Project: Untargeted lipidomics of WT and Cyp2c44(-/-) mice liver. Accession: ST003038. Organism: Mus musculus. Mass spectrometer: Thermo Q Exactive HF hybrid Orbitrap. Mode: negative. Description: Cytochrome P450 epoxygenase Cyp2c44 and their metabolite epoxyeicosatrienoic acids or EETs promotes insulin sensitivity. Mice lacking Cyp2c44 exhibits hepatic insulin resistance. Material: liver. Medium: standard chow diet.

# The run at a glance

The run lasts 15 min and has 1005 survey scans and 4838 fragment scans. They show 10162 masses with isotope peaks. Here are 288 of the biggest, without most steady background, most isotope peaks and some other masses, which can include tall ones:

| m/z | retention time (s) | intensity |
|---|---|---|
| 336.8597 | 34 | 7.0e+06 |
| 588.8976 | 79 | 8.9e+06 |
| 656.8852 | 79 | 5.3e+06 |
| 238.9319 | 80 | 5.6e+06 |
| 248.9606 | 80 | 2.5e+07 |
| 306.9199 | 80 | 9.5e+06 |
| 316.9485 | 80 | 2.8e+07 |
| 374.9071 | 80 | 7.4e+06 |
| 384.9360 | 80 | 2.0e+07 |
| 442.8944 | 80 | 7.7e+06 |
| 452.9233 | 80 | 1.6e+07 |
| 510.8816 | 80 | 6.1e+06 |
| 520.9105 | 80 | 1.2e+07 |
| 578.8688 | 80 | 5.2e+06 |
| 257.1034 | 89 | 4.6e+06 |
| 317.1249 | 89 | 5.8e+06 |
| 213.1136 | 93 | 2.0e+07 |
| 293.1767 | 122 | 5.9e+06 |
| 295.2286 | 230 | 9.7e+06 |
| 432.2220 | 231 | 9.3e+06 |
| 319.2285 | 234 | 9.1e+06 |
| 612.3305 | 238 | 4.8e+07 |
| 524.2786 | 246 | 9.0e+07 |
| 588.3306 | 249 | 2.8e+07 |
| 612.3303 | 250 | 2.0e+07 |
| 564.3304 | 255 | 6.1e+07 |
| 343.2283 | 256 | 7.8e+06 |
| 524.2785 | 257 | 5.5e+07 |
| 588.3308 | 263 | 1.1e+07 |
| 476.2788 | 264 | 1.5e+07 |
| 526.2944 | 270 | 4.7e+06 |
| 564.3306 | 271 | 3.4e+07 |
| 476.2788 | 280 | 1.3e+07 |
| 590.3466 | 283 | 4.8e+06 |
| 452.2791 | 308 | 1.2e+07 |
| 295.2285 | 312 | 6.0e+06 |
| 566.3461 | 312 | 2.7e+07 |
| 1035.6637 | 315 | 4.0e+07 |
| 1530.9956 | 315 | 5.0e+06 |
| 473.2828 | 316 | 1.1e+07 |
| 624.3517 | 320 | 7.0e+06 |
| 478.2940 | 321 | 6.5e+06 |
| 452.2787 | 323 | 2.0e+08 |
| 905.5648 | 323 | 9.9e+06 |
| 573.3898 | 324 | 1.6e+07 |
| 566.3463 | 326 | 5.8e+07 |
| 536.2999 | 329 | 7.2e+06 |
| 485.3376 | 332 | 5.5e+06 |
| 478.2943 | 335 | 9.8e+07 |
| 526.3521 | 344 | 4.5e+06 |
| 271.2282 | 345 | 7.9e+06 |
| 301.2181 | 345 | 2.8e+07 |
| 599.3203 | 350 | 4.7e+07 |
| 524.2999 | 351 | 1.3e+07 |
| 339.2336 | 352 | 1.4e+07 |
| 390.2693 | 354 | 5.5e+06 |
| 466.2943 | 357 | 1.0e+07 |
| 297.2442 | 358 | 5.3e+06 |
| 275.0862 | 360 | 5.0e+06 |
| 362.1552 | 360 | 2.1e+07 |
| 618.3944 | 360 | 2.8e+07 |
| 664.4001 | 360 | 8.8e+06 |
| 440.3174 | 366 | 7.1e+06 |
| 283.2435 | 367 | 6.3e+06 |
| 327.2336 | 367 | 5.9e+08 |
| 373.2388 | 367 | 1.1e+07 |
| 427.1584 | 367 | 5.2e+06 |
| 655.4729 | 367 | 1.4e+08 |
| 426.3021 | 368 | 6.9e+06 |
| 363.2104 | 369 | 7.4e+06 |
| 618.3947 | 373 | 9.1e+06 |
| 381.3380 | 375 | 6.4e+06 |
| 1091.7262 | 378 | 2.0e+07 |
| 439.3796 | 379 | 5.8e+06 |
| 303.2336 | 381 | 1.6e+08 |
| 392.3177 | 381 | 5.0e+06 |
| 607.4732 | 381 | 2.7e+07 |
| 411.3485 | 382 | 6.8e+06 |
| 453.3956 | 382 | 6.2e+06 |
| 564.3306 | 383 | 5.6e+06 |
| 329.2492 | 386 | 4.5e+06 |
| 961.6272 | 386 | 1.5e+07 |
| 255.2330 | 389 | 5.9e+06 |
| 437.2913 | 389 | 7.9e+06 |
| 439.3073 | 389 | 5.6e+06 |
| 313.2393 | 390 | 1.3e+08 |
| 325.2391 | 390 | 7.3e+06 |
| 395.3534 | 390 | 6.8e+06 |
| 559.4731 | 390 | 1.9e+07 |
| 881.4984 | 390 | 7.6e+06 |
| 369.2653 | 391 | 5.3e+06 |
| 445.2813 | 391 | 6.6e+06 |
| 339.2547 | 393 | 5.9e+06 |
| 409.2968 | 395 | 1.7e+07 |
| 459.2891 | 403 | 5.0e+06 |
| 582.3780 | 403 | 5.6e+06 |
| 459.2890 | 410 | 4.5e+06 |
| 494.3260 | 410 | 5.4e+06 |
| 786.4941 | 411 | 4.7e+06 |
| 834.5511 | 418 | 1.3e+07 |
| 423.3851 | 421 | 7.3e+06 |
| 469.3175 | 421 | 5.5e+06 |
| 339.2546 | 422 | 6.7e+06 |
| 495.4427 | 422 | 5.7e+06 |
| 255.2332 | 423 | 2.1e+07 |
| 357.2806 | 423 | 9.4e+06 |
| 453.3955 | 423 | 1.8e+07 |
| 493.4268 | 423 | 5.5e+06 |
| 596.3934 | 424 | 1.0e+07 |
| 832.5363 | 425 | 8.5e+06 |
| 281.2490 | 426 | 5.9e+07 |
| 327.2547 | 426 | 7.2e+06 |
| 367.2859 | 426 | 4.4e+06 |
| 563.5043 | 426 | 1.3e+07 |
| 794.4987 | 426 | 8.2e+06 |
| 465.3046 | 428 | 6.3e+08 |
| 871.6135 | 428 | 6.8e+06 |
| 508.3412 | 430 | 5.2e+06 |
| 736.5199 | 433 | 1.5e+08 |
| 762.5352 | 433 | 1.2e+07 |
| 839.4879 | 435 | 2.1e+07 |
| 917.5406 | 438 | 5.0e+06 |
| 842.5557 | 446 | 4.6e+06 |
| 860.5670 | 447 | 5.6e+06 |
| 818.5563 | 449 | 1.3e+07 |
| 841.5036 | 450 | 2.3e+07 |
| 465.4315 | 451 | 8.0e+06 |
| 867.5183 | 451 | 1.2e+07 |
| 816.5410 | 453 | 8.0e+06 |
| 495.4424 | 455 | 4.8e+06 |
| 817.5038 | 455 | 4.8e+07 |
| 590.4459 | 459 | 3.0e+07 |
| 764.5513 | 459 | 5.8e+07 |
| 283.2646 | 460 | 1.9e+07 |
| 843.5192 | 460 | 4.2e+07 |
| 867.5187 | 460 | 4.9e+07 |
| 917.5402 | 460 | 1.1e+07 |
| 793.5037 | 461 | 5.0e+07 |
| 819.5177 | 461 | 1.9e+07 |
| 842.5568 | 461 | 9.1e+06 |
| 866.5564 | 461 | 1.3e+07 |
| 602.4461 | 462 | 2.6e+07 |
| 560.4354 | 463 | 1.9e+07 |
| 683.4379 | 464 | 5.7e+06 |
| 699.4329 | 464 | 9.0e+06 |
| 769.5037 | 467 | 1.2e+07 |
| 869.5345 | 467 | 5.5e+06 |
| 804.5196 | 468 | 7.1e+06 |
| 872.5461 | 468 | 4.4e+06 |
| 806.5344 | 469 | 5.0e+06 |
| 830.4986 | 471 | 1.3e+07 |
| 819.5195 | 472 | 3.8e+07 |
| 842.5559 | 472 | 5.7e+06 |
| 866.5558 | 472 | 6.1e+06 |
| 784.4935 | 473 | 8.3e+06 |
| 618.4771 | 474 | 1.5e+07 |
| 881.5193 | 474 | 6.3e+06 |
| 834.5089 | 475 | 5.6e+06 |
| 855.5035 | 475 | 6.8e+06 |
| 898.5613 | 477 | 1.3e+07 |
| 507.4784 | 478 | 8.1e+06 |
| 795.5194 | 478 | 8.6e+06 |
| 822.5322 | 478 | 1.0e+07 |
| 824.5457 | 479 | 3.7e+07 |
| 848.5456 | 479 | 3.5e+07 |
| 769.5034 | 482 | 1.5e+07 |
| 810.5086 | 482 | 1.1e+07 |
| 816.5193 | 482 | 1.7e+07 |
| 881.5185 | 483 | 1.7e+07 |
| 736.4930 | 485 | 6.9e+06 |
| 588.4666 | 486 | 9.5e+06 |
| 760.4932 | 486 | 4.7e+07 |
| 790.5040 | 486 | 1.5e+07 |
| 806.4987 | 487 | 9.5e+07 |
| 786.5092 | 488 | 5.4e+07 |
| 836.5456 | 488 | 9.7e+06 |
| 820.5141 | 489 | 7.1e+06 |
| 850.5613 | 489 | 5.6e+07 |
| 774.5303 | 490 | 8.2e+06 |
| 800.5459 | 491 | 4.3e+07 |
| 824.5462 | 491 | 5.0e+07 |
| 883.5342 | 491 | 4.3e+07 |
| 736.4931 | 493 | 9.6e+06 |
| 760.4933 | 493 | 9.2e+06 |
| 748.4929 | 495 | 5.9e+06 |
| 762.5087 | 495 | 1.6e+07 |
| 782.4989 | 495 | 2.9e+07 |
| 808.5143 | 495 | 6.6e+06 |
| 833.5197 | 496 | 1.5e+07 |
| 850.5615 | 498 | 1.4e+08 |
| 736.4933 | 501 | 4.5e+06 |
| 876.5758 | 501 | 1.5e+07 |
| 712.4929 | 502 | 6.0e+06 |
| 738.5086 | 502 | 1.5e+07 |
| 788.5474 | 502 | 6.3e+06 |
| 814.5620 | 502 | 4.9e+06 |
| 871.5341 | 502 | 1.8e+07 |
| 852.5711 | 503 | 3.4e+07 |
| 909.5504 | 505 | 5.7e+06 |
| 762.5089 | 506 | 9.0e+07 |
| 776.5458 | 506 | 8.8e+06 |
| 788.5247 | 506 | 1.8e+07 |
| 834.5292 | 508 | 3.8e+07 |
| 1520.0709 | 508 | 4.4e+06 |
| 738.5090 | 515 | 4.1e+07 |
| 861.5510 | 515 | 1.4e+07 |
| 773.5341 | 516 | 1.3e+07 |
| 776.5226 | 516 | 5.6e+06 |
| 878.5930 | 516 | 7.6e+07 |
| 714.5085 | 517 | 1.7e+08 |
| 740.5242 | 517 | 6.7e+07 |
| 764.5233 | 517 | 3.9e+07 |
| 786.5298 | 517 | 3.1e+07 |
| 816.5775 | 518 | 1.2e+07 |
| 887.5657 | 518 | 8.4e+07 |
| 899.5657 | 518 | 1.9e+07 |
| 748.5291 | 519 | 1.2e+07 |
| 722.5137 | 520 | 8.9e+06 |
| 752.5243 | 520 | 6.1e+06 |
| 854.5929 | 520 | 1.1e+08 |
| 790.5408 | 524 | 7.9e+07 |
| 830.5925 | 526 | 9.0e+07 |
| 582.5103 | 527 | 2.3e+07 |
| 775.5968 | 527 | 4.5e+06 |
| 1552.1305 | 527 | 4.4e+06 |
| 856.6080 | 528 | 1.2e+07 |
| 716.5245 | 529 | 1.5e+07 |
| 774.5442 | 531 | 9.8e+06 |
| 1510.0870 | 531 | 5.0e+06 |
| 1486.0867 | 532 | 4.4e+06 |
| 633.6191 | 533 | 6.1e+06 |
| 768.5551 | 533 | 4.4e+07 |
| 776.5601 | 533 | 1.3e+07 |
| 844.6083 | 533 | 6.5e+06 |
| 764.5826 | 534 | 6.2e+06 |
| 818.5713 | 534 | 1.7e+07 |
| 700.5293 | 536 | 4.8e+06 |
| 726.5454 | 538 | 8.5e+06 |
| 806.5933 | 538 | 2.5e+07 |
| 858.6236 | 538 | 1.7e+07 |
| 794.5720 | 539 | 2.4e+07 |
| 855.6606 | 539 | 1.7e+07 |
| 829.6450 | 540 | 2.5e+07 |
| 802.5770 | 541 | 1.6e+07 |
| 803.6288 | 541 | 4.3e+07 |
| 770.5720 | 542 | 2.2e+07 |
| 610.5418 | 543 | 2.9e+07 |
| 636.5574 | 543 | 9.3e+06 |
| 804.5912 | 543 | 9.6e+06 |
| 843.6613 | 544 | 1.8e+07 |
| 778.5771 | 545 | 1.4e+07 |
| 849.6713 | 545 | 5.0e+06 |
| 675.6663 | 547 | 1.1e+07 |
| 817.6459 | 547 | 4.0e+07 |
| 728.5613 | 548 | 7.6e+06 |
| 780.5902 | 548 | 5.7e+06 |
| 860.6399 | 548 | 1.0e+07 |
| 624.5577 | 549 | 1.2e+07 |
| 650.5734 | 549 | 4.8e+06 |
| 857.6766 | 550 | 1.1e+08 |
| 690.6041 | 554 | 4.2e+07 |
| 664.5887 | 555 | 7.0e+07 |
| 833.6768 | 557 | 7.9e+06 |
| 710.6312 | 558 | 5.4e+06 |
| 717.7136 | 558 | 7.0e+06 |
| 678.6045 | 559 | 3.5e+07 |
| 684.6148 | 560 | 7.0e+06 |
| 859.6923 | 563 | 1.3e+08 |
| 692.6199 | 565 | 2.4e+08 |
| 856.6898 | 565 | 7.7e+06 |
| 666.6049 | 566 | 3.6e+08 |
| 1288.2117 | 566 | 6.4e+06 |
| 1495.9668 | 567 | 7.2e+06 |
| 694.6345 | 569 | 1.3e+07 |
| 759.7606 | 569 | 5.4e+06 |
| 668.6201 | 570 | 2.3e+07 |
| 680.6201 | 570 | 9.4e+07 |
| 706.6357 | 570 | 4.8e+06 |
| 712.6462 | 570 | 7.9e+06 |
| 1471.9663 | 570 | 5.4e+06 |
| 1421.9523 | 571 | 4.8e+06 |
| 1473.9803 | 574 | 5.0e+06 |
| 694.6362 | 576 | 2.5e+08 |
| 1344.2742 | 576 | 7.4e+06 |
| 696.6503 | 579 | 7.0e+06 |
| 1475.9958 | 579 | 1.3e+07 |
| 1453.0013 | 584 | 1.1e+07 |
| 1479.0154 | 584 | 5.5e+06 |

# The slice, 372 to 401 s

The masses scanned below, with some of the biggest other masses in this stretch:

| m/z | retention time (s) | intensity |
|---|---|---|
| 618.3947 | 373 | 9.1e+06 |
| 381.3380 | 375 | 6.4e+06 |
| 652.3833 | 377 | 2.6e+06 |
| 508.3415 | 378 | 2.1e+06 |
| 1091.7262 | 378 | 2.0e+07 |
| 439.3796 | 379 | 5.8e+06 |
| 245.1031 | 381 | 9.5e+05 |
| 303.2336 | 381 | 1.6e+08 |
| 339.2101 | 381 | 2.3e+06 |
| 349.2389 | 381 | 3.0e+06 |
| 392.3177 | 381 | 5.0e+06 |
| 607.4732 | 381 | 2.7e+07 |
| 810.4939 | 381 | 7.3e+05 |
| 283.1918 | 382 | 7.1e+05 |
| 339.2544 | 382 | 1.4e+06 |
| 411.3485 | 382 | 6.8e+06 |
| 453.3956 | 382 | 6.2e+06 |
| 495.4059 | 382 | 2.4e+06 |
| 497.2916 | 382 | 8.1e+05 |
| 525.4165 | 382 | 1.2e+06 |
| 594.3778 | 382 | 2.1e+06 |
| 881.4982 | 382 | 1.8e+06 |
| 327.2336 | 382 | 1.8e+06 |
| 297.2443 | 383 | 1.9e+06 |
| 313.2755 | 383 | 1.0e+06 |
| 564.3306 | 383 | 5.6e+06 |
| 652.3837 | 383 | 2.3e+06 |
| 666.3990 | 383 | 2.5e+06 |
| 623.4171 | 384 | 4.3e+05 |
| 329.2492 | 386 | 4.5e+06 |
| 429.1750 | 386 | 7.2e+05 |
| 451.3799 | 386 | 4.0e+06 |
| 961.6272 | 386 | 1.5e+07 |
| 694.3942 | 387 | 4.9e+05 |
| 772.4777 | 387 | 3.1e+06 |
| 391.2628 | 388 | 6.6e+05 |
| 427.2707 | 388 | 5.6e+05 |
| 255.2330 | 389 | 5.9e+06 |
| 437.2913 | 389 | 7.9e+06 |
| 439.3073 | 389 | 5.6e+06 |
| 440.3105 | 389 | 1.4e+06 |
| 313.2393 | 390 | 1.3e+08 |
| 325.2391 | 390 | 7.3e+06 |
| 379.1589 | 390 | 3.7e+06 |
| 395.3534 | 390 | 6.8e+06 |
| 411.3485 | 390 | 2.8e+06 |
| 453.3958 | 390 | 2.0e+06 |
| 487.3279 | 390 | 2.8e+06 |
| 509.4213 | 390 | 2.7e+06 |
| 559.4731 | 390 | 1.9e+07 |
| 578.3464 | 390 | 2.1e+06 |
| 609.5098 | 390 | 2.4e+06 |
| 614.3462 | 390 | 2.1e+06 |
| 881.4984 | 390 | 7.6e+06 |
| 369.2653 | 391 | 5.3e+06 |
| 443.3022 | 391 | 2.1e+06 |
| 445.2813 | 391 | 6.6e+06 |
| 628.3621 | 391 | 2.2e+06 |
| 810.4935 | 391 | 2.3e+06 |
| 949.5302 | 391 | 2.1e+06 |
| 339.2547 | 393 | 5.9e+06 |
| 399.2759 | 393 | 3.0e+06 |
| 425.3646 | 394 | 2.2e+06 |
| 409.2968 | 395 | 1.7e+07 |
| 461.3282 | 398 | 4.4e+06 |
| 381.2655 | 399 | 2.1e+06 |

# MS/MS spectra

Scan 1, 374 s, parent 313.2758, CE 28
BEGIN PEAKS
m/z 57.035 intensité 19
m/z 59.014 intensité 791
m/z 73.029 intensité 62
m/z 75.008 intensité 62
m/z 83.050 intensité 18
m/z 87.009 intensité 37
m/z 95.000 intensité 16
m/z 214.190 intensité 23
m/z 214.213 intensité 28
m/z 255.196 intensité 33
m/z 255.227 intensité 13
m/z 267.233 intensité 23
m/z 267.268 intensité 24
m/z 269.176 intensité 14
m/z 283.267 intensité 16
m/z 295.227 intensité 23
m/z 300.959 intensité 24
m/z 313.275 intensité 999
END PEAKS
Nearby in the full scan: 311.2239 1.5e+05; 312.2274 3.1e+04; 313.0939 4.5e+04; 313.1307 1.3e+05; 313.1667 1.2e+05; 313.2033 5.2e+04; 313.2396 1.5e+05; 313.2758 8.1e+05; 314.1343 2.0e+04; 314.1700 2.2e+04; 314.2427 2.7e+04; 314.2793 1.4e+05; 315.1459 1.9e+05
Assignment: Composition C19H37O3-; not identified further. This scan alone may not settle the call. (p = 0.97).
Peaks: 59.014 = C2H3O2-; 73.029 = C3H5O2-; 75.008 = C2H3O3-; 87.009 = C3H3O3-; 255.196 = C15H27O3- (loss of C4H10); 313.275 = C19H37O3- precursor

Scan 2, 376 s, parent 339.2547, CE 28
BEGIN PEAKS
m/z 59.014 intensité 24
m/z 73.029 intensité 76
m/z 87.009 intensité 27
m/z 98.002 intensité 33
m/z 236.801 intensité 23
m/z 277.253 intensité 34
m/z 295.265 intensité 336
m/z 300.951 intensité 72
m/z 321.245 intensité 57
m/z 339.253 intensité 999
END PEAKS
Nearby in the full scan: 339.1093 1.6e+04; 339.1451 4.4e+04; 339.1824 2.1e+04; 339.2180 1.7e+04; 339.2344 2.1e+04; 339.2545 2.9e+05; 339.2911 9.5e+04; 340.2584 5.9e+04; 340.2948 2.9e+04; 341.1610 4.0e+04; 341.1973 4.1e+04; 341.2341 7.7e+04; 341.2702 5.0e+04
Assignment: C20H35O4-; most likely C20H36O4 as [M-H]-. No structure assigned. (p = 0.97).
Peaks: 59.014 = C2H3O2-; 73.029 = C3H5O2-; 87.009 = C3H3O3-; 295.265 = C19H35O2- (loss of CO2); 321.245 = C20H33O3- (loss of H2O); 339.253 = C20H35O4- precursor

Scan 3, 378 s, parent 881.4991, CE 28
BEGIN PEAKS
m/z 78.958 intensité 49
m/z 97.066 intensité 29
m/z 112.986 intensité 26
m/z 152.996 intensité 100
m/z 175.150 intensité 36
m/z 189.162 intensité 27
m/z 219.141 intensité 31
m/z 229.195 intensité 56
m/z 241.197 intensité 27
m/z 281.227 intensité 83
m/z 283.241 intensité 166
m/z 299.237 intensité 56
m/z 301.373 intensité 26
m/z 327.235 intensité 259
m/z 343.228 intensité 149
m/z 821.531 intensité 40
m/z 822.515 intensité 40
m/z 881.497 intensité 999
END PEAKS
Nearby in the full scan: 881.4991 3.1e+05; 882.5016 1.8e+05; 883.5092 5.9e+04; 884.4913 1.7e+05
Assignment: Ion formula probably C50H74O11P-.
Peaks: 78.958 = O3P-; 97.066 = C6H9O-; 152.996 = C3H6O5P-; 175.150 = C13H19-; 241.197 = C18H25-; 281.227 = C21H29-; 299.237 = C21H31O-; 327.235 = C22H31O2-; 343.228 = C22H31O3-; 881.497 = C50H74O11P- precursor

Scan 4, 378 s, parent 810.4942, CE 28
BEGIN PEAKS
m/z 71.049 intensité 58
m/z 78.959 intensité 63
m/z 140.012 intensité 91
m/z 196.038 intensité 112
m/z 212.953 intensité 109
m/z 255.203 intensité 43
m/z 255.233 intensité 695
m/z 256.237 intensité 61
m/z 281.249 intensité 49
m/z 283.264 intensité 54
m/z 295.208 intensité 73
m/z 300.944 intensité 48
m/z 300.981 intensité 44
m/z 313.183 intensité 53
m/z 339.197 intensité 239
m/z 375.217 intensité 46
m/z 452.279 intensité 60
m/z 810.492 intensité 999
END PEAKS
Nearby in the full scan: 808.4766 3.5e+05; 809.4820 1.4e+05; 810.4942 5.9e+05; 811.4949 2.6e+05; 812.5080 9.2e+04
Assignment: Ion formula probably C41H74NNaO11P-.
Peaks: 71.049 = C4H7O-; 78.959 = O3P-; 255.233 = C16H31O2-; 281.249 = C18H33O2-; 283.264 = C18H35O2-; 295.208 = C21H27O-; 339.197 = C22H27O3-; 810.492 = C41H74NNaO11P- precursor

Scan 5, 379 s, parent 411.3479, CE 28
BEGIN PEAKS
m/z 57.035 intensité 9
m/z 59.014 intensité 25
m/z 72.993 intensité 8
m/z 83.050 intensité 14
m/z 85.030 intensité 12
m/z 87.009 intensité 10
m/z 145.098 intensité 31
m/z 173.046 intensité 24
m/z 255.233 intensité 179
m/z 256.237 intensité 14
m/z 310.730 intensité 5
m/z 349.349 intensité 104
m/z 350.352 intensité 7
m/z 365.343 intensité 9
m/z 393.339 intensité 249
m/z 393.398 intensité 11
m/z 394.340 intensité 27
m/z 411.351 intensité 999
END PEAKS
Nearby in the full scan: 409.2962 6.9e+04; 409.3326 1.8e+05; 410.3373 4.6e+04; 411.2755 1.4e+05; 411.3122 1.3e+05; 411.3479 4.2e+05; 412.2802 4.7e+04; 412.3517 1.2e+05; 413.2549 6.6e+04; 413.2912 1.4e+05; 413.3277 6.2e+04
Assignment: C25H47O4-; most likely C25H48O4 as [M-H]-. No structure assigned. (p = 0.97).
Peaks: 59.014 = C2H3O2-; 83.050 = C5H7O-; 85.030 = C4H5O2-; 87.009 = C3H3O3-; 255.233 = C16H31O2-; 349.349 = C24H45O- (loss of CH2O3); 393.339 = C25H45O3- (loss of H2O); 411.351 = C25H47O4- precursor

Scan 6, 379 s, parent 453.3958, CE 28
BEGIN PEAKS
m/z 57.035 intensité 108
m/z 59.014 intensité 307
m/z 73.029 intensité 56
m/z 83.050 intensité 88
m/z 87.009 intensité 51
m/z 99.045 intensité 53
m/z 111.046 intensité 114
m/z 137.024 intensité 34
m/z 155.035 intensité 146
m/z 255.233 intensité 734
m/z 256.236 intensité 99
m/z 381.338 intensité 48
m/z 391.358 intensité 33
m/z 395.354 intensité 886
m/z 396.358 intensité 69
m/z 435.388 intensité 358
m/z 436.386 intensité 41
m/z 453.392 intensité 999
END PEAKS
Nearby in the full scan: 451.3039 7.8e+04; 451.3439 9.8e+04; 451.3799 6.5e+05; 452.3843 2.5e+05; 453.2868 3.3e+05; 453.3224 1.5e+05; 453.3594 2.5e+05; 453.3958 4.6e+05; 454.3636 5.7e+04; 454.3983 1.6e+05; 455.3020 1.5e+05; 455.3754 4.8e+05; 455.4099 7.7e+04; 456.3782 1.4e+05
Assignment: By mass alone: 155.035 C7H7O4-, 111.046 C6H7O2-, 99.045 C5H7O2-, 87.009 C3H3O3-, 59.014 C2H3O2-, 57.035 C3H5O-. No confident formula. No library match. The spectrum may be mixed.

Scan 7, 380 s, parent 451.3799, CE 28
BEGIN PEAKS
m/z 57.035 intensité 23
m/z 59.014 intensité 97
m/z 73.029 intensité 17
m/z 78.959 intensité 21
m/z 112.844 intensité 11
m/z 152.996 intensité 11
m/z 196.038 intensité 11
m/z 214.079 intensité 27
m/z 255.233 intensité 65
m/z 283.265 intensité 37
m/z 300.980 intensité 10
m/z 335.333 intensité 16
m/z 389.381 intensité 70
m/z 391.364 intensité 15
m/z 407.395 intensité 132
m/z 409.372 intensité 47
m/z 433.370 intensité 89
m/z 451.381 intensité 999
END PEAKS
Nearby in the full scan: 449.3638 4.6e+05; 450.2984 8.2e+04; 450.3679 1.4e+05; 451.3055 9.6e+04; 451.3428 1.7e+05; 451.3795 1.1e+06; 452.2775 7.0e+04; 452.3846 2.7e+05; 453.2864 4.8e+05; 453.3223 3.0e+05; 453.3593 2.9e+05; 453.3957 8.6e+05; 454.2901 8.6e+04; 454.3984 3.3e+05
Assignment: C28H51O4-; most likely C28H52O4 as [M-H]-. No structure assigned. (p = 0.93).
Peaks: 57.035 = C3H5O-; 59.014 = C2H3O2-; 73.029 = C3H5O2-; 255.233 = C16H31O2-; 283.265 = C18H35O2-; 335.333 = C23H43O-; 433.370 = C28H49O3- (loss of H2O); 451.381 = C28H51O4- precursor

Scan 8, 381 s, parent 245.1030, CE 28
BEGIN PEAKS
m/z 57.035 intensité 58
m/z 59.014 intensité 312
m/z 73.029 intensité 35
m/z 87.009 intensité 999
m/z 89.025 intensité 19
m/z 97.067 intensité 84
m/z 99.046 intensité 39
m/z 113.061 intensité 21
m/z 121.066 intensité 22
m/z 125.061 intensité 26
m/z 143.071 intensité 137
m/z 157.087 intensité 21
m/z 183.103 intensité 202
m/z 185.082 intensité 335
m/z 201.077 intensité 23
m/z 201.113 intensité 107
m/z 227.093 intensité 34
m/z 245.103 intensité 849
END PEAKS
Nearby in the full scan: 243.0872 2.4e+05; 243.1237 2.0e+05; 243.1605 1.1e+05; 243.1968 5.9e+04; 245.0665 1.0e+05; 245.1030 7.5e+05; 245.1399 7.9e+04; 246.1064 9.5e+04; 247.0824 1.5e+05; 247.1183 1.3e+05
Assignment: Composition C11H17O6-; not identified further. (p = 1.00).
Peaks: 57.035 = C3H5O-; 59.014 = C2H3O2-; 87.009 = C3H3O3-; 97.067 = C6H9O-; 143.071 = C7H11O3-; 183.103 = C10H15O3- (loss of CH2O3); 185.082 = C9H13O4- (loss of C2H4O2); 201.113 = C10H17O4- (loss of CO2); 245.103 = C11H17O6- precursor

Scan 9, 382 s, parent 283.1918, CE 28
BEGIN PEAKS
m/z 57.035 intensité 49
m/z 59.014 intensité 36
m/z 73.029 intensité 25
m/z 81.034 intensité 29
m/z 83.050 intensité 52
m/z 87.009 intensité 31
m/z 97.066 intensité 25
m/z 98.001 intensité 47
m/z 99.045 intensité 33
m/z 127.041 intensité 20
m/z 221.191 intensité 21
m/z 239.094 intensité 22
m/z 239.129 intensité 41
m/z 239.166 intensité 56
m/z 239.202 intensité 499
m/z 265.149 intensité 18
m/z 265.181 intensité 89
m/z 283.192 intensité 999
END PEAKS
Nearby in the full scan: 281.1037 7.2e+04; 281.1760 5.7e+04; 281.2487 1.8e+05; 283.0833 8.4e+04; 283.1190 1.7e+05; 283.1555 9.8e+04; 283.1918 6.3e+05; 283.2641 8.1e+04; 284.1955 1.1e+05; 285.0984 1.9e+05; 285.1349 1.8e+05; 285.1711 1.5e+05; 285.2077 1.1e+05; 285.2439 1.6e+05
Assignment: C16H27O4-; most likely C16H28O4 as [M-H]-. No structure assigned. (p = 0.88).
Peaks: 57.035 = C3H5O-; 59.014 = C2H3O2-; 73.029 = C3H5O2-; 81.034 = C5H5O-; 83.050 = C5H7O-; 87.009 = C3H3O3-; 97.066 = C6H9O-; 99.045 = C5H7O2-; 127.041 = C6H7O3-; 221.191 = C15H25O- (loss of CH2O3); 239.129 = C13H19O4- (loss of C3H8); 239.166 = C14H23O3- (loss of C2H4O); 239.202 = C15H27O2- (loss of CO2); 265.181 = C16H25O3- (loss of H2O); 283.192 = C16H27O4- precursor

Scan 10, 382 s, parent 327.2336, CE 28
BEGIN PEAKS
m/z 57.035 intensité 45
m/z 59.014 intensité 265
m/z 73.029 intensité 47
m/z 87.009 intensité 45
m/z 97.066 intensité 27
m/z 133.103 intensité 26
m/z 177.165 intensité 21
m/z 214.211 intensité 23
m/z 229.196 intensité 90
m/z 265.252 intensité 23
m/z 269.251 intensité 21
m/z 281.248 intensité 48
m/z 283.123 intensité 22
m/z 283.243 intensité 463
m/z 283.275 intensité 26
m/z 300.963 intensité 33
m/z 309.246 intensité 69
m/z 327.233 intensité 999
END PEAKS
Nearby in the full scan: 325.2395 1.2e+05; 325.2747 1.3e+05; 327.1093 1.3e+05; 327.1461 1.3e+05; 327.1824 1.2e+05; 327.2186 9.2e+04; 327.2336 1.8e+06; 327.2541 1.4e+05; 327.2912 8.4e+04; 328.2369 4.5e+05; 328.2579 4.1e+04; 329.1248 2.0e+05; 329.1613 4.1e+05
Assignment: Probably FA 22:6, C22H32O2, as [M-H]-. (p = 0.70).
Peaks: 57.035 = C3H5O-; 59.014 = C2H3O2-; 73.029 = C3H5O2-; 97.066 = C6H9O-; 133.103 = C10H13-; 177.165 = C13H21-; 229.196 = C17H25- (loss of C5H6O2); 283.243 = C21H31- (loss of CO2); 327.233 = C22H31O2- precursor

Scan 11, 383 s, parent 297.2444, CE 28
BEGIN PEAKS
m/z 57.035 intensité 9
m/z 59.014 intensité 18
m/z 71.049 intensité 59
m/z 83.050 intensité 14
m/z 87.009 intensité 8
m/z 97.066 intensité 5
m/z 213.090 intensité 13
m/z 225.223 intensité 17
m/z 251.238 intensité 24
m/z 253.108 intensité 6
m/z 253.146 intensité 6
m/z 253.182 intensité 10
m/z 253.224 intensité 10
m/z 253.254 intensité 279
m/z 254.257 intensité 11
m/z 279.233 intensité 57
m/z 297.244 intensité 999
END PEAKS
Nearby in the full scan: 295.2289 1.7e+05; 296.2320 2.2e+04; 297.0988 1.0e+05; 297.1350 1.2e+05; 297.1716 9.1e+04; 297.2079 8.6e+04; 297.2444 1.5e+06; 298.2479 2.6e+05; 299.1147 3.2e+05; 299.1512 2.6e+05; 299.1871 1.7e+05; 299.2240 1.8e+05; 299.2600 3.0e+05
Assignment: Composition C18H33O3-; not identified further. Possibly formed in the source. (p = 1.00).
Peaks: 59.014 = C2H3O2-; 71.049 = C4H7O-; 83.050 = C5H7O-; 225.223 = C15H29O- (loss of C3H4O2); 251.238 = C17H31O- (loss of CH2O2); 253.254 = C17H33O- (loss of CO2); 279.233 = C18H31O2- (loss of H2O); 297.244 = C18H33O3- precursor

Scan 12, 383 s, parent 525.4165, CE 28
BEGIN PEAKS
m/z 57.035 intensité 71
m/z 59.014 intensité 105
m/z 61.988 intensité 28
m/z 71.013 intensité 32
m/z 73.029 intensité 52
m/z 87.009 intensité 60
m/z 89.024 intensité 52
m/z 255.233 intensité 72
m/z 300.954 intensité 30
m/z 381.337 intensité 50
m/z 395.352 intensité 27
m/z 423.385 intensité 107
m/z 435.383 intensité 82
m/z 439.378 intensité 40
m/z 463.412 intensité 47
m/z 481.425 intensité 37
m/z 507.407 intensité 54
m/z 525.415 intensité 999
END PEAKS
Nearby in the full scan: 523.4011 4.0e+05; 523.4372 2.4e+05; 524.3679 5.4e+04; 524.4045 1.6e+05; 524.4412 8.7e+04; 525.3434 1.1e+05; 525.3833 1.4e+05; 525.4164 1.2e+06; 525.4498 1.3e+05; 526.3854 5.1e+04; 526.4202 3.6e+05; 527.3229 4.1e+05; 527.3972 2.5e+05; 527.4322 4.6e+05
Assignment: Composition C31H57O6-; not identified further. (p = 0.98).
Peaks: 57.035 = C3H5O-; 59.014 = C2H3O2-; 87.009 = C3H3O3-; 89.024 = C3H5O3-; 255.233 = C16H31O2-; 381.337 = C24H45O3-; 395.352 = C25H47O3-; 423.385 = C27H51O3-; 481.425 = C30H57O4- (loss of CO2); 507.407 = C31H55O5- (loss of H2O); 525.415 = C31H57O6- precursor

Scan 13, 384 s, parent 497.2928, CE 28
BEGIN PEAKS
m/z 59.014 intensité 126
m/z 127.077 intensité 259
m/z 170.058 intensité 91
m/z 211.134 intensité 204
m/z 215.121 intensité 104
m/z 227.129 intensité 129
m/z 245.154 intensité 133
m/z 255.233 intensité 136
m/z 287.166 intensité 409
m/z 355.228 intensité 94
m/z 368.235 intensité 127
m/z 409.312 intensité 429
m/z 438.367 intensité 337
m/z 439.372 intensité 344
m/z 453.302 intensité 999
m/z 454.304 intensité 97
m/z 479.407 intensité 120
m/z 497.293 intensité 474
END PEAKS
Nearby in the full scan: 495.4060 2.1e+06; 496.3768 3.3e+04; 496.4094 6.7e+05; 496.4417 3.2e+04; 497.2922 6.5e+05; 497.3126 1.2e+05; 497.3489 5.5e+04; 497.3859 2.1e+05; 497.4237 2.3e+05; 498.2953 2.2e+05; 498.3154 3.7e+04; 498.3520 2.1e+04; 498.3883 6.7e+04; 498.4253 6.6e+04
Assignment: Precursor loses CO2 to 453.302. By mass alone: 127.077 C7H11O2-, 59.014 C2H3O2-. Ranked ion formulas (unconfirmed): C30H41O6-, score 0.15. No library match.

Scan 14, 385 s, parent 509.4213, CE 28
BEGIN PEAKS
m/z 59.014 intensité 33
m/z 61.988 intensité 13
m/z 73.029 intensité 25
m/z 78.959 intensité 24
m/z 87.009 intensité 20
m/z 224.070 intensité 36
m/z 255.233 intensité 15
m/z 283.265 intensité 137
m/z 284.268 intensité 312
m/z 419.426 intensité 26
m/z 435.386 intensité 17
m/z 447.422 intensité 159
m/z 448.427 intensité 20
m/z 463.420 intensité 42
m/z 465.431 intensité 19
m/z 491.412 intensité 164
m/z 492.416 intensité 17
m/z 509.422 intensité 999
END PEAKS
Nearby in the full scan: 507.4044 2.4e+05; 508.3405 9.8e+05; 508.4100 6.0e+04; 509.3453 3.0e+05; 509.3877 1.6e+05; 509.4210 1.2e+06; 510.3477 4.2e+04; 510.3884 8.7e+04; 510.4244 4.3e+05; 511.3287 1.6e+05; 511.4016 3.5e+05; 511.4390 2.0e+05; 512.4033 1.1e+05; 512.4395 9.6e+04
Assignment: Composition C31H57O5-; not identified further. This scan alone may not settle the call. (p = 0.95).
Peaks: 59.014 = C2H3O2-; 73.029 = C3H5O2-; 87.009 = C3H3O3-; 255.233 = C16H31O2-; 283.265 = C18H35O2-; 419.426 = C29H55O- (loss of C2H2O4); 435.386 = C28H51O3- (loss of C3H6O2); 447.422 = C30H55O2- (loss of CH2O3); 465.431 = C30H57O3- (loss of CO2); 491.412 = C31H55O4- (loss of H2O); 509.422 = C31H57O5- precursor

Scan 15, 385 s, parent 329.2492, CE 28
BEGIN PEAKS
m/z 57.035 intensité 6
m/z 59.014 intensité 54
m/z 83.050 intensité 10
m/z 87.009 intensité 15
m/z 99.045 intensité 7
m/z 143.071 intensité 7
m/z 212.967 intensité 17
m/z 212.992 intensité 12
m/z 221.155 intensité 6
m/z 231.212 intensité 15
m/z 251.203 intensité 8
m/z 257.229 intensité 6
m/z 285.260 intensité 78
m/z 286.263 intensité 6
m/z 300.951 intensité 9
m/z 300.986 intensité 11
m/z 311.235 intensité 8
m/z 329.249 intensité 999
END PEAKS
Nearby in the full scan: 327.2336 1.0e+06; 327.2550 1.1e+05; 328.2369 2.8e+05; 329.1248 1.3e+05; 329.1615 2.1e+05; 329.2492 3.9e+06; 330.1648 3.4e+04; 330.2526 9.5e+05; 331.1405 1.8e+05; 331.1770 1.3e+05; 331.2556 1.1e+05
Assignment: Tentatively the lipid FA 22:5 (C22H34O2, [M-H]-). (p = 0.53).
Peaks: 57.035 = C3H5O-; 59.014 = C2H3O2-; 83.050 = C5H7O-; 99.045 = C5H7O2-; 221.155 = C14H21O2-; 231.212 = C17H27- (loss of C5H6O2); 257.229 = C19H29- (loss of C3H4O2); 285.260 = C21H33- (loss of CO2); 329.249 = C22H33O2- precursor

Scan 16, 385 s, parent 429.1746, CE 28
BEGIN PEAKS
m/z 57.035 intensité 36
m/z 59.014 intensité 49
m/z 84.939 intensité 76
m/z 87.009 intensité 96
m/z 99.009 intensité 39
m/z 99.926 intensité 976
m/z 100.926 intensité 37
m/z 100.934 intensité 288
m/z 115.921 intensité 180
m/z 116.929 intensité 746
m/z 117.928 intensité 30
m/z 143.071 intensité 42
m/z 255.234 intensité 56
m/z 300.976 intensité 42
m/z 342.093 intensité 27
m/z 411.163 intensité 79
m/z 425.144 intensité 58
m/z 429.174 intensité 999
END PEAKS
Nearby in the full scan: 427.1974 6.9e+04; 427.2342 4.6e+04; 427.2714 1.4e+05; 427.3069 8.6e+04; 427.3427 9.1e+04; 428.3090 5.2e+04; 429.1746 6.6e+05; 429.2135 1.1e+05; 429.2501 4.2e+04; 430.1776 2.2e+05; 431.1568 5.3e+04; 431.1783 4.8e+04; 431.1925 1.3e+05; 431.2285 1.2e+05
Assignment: By mass alone: 87.009 C3H3O3-, 59.014 C2H3O2-. No confident formula. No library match.

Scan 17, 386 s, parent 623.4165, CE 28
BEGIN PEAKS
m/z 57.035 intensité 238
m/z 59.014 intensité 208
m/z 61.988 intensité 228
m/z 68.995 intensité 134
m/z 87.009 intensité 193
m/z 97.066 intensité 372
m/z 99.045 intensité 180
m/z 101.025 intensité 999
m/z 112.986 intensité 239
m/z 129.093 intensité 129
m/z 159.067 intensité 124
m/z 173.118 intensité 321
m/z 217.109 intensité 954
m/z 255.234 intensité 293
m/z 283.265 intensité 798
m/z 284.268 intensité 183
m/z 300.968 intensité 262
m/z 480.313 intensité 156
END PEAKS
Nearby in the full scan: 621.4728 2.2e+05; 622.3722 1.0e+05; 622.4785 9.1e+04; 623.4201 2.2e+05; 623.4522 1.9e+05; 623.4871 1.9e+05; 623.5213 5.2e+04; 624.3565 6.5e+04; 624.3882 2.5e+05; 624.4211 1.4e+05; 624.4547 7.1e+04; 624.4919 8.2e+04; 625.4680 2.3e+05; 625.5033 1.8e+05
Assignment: By mass alone: 129.093 C7H13O2-, 101.025 C4H5O3-, 99.045 C5H7O2-, 97.066 C6H9O-, 87.009 C3H3O3-, 59.014 C2H3O2-, 57.035 C3H5O-. No confident formula. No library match. The spectrum may be mixed.

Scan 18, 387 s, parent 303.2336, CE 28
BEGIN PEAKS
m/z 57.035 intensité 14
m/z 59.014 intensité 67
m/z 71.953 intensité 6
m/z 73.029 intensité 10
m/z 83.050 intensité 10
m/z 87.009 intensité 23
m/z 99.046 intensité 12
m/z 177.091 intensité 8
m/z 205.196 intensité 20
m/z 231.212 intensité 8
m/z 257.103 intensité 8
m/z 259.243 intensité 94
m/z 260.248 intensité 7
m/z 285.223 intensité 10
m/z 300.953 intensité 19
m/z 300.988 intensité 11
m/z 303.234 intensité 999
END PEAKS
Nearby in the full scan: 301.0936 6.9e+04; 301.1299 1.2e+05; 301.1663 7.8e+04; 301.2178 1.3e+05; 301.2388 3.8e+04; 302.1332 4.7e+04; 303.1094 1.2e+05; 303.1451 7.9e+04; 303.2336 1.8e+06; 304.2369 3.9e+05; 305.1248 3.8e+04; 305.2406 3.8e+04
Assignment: Composition C20H31O2-; not identified further. Possibly formed in the source. (p = 0.96).
Peaks: 57.035 = C3H5O-; 59.014 = C2H3O2-; 73.029 = C3H5O2-; 83.050 = C5H7O-; 99.046 = C5H7O2-; 205.196 = C15H25- (loss of C5H6O2); 231.212 = C17H27- (loss of C3H4O2); 259.243 = C19H31- (loss of CO2); 285.223 = C20H29O- (loss of H2O); 303.234 = C20H31O2- precursor

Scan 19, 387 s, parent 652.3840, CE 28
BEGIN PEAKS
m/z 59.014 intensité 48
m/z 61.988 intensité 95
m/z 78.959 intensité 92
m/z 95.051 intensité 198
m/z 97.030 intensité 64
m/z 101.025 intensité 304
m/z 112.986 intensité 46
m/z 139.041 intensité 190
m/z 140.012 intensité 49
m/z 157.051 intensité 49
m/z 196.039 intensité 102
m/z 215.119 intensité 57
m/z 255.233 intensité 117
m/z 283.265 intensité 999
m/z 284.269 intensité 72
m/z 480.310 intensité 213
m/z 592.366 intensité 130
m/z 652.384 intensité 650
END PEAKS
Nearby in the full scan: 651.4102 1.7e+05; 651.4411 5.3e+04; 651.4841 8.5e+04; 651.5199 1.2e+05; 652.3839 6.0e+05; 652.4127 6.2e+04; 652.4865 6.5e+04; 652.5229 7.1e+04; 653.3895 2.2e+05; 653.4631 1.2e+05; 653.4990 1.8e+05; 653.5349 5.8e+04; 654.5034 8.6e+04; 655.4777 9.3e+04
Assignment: Tentatively the lipid PC 22:1;O (C30H58NO9P, [M+HCOO]-). This scan alone may not settle the call. (p = 0.60).
Peaks: 59.014 = C2H3O2-; 78.959 = O3P-; 95.051 = C6H7O-; 97.030 = C5H5O2-; 101.025 = C4H5O3-; 139.041 = C7H7O3-; 140.012 = C2H7NO4P-; 157.051 = C7H9O4-; 196.039 = C5H11NO5P-; 255.233 = C16H31O2-; 283.265 = C18H35O2-; 480.310 = C23H47NO7P-; 652.384 = C31H59NO11P- precursor

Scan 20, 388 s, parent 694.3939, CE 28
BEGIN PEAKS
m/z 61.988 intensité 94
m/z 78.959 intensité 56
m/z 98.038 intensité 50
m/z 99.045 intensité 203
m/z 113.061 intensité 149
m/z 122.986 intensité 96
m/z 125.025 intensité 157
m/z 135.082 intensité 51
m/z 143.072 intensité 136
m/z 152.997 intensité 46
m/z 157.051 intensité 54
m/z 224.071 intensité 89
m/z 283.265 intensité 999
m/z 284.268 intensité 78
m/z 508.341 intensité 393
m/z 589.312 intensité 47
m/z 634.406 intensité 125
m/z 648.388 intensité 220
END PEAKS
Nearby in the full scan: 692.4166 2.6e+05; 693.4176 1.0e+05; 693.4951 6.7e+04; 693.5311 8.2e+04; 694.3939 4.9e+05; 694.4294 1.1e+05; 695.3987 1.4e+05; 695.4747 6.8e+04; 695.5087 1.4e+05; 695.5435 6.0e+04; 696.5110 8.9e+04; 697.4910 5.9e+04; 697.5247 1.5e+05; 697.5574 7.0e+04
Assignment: Precursor loses CH2O2 to 648.388. By mass alone: 157.051 C7H9O4-, 143.072 C7H11O3-, 135.082 C9H11O-, 125.025 C6H5O3-, 113.061 C6H9O2-, 99.045 C5H7O2-. No confident formula. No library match.

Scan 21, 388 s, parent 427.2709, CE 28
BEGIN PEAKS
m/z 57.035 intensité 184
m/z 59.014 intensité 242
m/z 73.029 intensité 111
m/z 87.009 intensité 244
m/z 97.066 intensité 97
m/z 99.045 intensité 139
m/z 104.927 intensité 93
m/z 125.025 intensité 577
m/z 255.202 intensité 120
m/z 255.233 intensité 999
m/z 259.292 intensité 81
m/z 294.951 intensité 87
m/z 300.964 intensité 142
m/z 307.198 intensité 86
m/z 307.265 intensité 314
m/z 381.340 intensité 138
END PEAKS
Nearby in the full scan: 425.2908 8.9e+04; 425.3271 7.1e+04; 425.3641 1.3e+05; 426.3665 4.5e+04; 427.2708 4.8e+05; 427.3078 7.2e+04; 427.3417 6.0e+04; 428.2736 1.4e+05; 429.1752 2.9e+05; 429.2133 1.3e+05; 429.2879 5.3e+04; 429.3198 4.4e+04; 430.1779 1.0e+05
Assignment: Ion formula probably C23H39O7-. (p = 0.58).
Peaks: 57.035 = C3H5O-; 59.014 = C2H3O2-; 73.029 = C3H5O2-; 87.009 = C3H3O3-; 97.066 = C6H9O-; 99.045 = C5H7O2-; 125.025 = C6H5O3-; 255.233 = C16H31O2-; 307.265 = C20H35O2-

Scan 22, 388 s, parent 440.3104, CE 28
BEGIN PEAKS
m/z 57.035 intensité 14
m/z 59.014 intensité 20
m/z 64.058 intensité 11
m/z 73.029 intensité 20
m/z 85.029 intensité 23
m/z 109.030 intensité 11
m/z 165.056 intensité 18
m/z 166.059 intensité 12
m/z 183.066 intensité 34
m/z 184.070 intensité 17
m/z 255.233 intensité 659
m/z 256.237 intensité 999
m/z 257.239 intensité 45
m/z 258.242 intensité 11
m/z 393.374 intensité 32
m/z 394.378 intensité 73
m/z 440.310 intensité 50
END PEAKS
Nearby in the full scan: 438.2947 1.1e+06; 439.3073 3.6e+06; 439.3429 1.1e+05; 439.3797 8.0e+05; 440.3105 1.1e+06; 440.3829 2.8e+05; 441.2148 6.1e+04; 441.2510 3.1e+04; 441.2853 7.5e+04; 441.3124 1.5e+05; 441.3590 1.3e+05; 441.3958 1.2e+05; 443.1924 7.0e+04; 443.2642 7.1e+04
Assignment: Ion formula probably C25H43O6-. What was isolated is the M+1 isotope of that ion.

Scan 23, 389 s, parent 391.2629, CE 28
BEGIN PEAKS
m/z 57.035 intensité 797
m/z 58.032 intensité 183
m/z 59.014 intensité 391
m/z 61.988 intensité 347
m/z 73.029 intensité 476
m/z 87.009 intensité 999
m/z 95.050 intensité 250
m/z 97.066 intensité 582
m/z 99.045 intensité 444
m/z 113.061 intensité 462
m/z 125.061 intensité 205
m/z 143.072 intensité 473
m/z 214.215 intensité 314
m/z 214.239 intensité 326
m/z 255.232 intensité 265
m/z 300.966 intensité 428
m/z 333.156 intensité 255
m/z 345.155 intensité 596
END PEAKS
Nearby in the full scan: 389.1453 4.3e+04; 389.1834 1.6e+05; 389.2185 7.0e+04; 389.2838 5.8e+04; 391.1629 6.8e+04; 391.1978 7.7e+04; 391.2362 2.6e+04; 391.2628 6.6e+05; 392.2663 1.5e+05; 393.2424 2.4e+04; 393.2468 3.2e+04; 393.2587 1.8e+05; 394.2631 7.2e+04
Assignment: By mass alone: 143.072 C7H11O3-, 125.061 C7H9O2-, 113.061 C6H9O2-, 99.045 C5H7O2-, 97.066 C6H9O-, 95.050 C6H7O-, 87.009 C3H3O3-, 59.014 C2H3O2-, 57.035 C3H5O-. No confident formula. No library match.

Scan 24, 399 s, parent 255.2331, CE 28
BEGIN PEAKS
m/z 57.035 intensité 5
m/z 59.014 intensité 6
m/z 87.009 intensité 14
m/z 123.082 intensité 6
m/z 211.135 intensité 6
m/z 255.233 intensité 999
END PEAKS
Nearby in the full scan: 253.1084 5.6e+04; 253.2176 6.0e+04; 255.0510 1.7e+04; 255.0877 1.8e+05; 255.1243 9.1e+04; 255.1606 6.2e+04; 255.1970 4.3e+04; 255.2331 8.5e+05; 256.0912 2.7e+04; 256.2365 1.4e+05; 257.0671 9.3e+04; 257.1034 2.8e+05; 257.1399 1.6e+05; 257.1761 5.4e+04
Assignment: C16H31O2-; most likely C16H32O2 as [M-H]-. No structure assigned.

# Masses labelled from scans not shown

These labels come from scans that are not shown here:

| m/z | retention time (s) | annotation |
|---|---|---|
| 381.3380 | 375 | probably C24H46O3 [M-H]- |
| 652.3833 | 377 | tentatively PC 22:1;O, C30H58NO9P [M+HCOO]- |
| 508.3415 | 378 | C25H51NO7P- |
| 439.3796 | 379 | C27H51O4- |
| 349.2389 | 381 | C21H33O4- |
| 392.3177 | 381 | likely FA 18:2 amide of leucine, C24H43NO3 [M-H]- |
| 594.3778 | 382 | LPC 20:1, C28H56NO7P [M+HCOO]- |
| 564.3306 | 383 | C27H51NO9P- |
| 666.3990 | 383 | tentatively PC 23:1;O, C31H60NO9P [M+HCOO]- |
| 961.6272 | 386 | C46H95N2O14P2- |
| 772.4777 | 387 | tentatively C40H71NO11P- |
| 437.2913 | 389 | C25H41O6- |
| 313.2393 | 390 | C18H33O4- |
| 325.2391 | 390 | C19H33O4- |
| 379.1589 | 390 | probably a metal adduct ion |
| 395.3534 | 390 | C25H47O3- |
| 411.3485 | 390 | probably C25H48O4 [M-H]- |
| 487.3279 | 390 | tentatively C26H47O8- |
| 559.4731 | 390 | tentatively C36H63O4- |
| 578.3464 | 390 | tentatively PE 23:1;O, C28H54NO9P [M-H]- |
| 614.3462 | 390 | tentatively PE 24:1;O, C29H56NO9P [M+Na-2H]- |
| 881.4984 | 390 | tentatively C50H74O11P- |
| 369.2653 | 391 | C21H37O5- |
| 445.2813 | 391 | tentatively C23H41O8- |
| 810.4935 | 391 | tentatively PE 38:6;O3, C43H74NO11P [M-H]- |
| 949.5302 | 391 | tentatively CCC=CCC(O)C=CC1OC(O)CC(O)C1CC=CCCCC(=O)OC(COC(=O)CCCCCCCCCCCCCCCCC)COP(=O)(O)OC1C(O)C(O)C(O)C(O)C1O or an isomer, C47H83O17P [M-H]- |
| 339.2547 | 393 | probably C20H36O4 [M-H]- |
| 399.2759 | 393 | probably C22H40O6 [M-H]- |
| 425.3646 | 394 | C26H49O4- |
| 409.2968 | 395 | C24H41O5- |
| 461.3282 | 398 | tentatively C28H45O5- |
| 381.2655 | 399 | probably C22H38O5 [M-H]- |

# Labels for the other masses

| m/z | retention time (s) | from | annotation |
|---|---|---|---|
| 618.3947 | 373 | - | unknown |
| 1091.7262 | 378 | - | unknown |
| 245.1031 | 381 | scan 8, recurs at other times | C11H17O6- (perhaps background, or a peak's tail) |
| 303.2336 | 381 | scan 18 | C20H31O2-, which with 339.2101 and 607.4732 fits [M-H]- of C20H32O2 |
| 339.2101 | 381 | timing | probably [M+Cl]- of the molecule that gives 303.2336 (C20H32O2) |
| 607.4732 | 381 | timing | probably [2M-H]- of the molecule that gives 303.2336 (C20H32O2) |
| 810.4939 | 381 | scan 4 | tentatively C41H74NNaO11P- |
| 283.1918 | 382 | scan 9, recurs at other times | probably C16H28O4 [M-H]- (perhaps background, or a peak's tail) |
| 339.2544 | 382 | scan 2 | probably C20H36O4 [M-H]- |
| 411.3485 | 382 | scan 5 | probably C25H48O4 [M-H]- |
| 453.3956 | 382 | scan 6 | unknown |
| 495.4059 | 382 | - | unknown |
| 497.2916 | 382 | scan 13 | unknown |
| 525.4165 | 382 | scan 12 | C31H57O6- |
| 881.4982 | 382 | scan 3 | tentatively C50H74O11P- |
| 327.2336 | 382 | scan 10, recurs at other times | likely FA 22:6, C22H32O2 [M-H]- (perhaps background, or a peak's tail) |
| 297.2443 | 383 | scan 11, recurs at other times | C18H33O3- (perhaps background, or a peak's tail) |
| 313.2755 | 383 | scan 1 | probably C19H37O3- |
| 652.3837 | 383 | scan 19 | tentatively PC 22:1;O, C30H58NO9P [M+HCOO]- |
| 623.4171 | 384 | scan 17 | unknown |
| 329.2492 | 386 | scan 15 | tentatively FA 22:5, C22H34O2 [M-H]- |
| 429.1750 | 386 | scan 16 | unknown |
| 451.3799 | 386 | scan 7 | probably C28H52O4 [M-H]- |
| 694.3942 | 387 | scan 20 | unknown |
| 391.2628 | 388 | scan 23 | unknown |
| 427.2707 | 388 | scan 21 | tentatively C23H39O7- |
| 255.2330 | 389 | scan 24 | probably C16H32O2 [M-H]- |
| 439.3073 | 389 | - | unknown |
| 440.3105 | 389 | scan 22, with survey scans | probably an isotope peak of 439.3073 |
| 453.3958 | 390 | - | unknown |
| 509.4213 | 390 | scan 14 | probably C31H57O5- |
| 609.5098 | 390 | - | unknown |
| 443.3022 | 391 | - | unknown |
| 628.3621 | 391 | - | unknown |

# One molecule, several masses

- At 381 s, 3 masses probably come from one molecule, C20H32O2: 303.2336 [M-H]-, 339.2101 [M+Cl]- and 607.4732 [2M-H]-.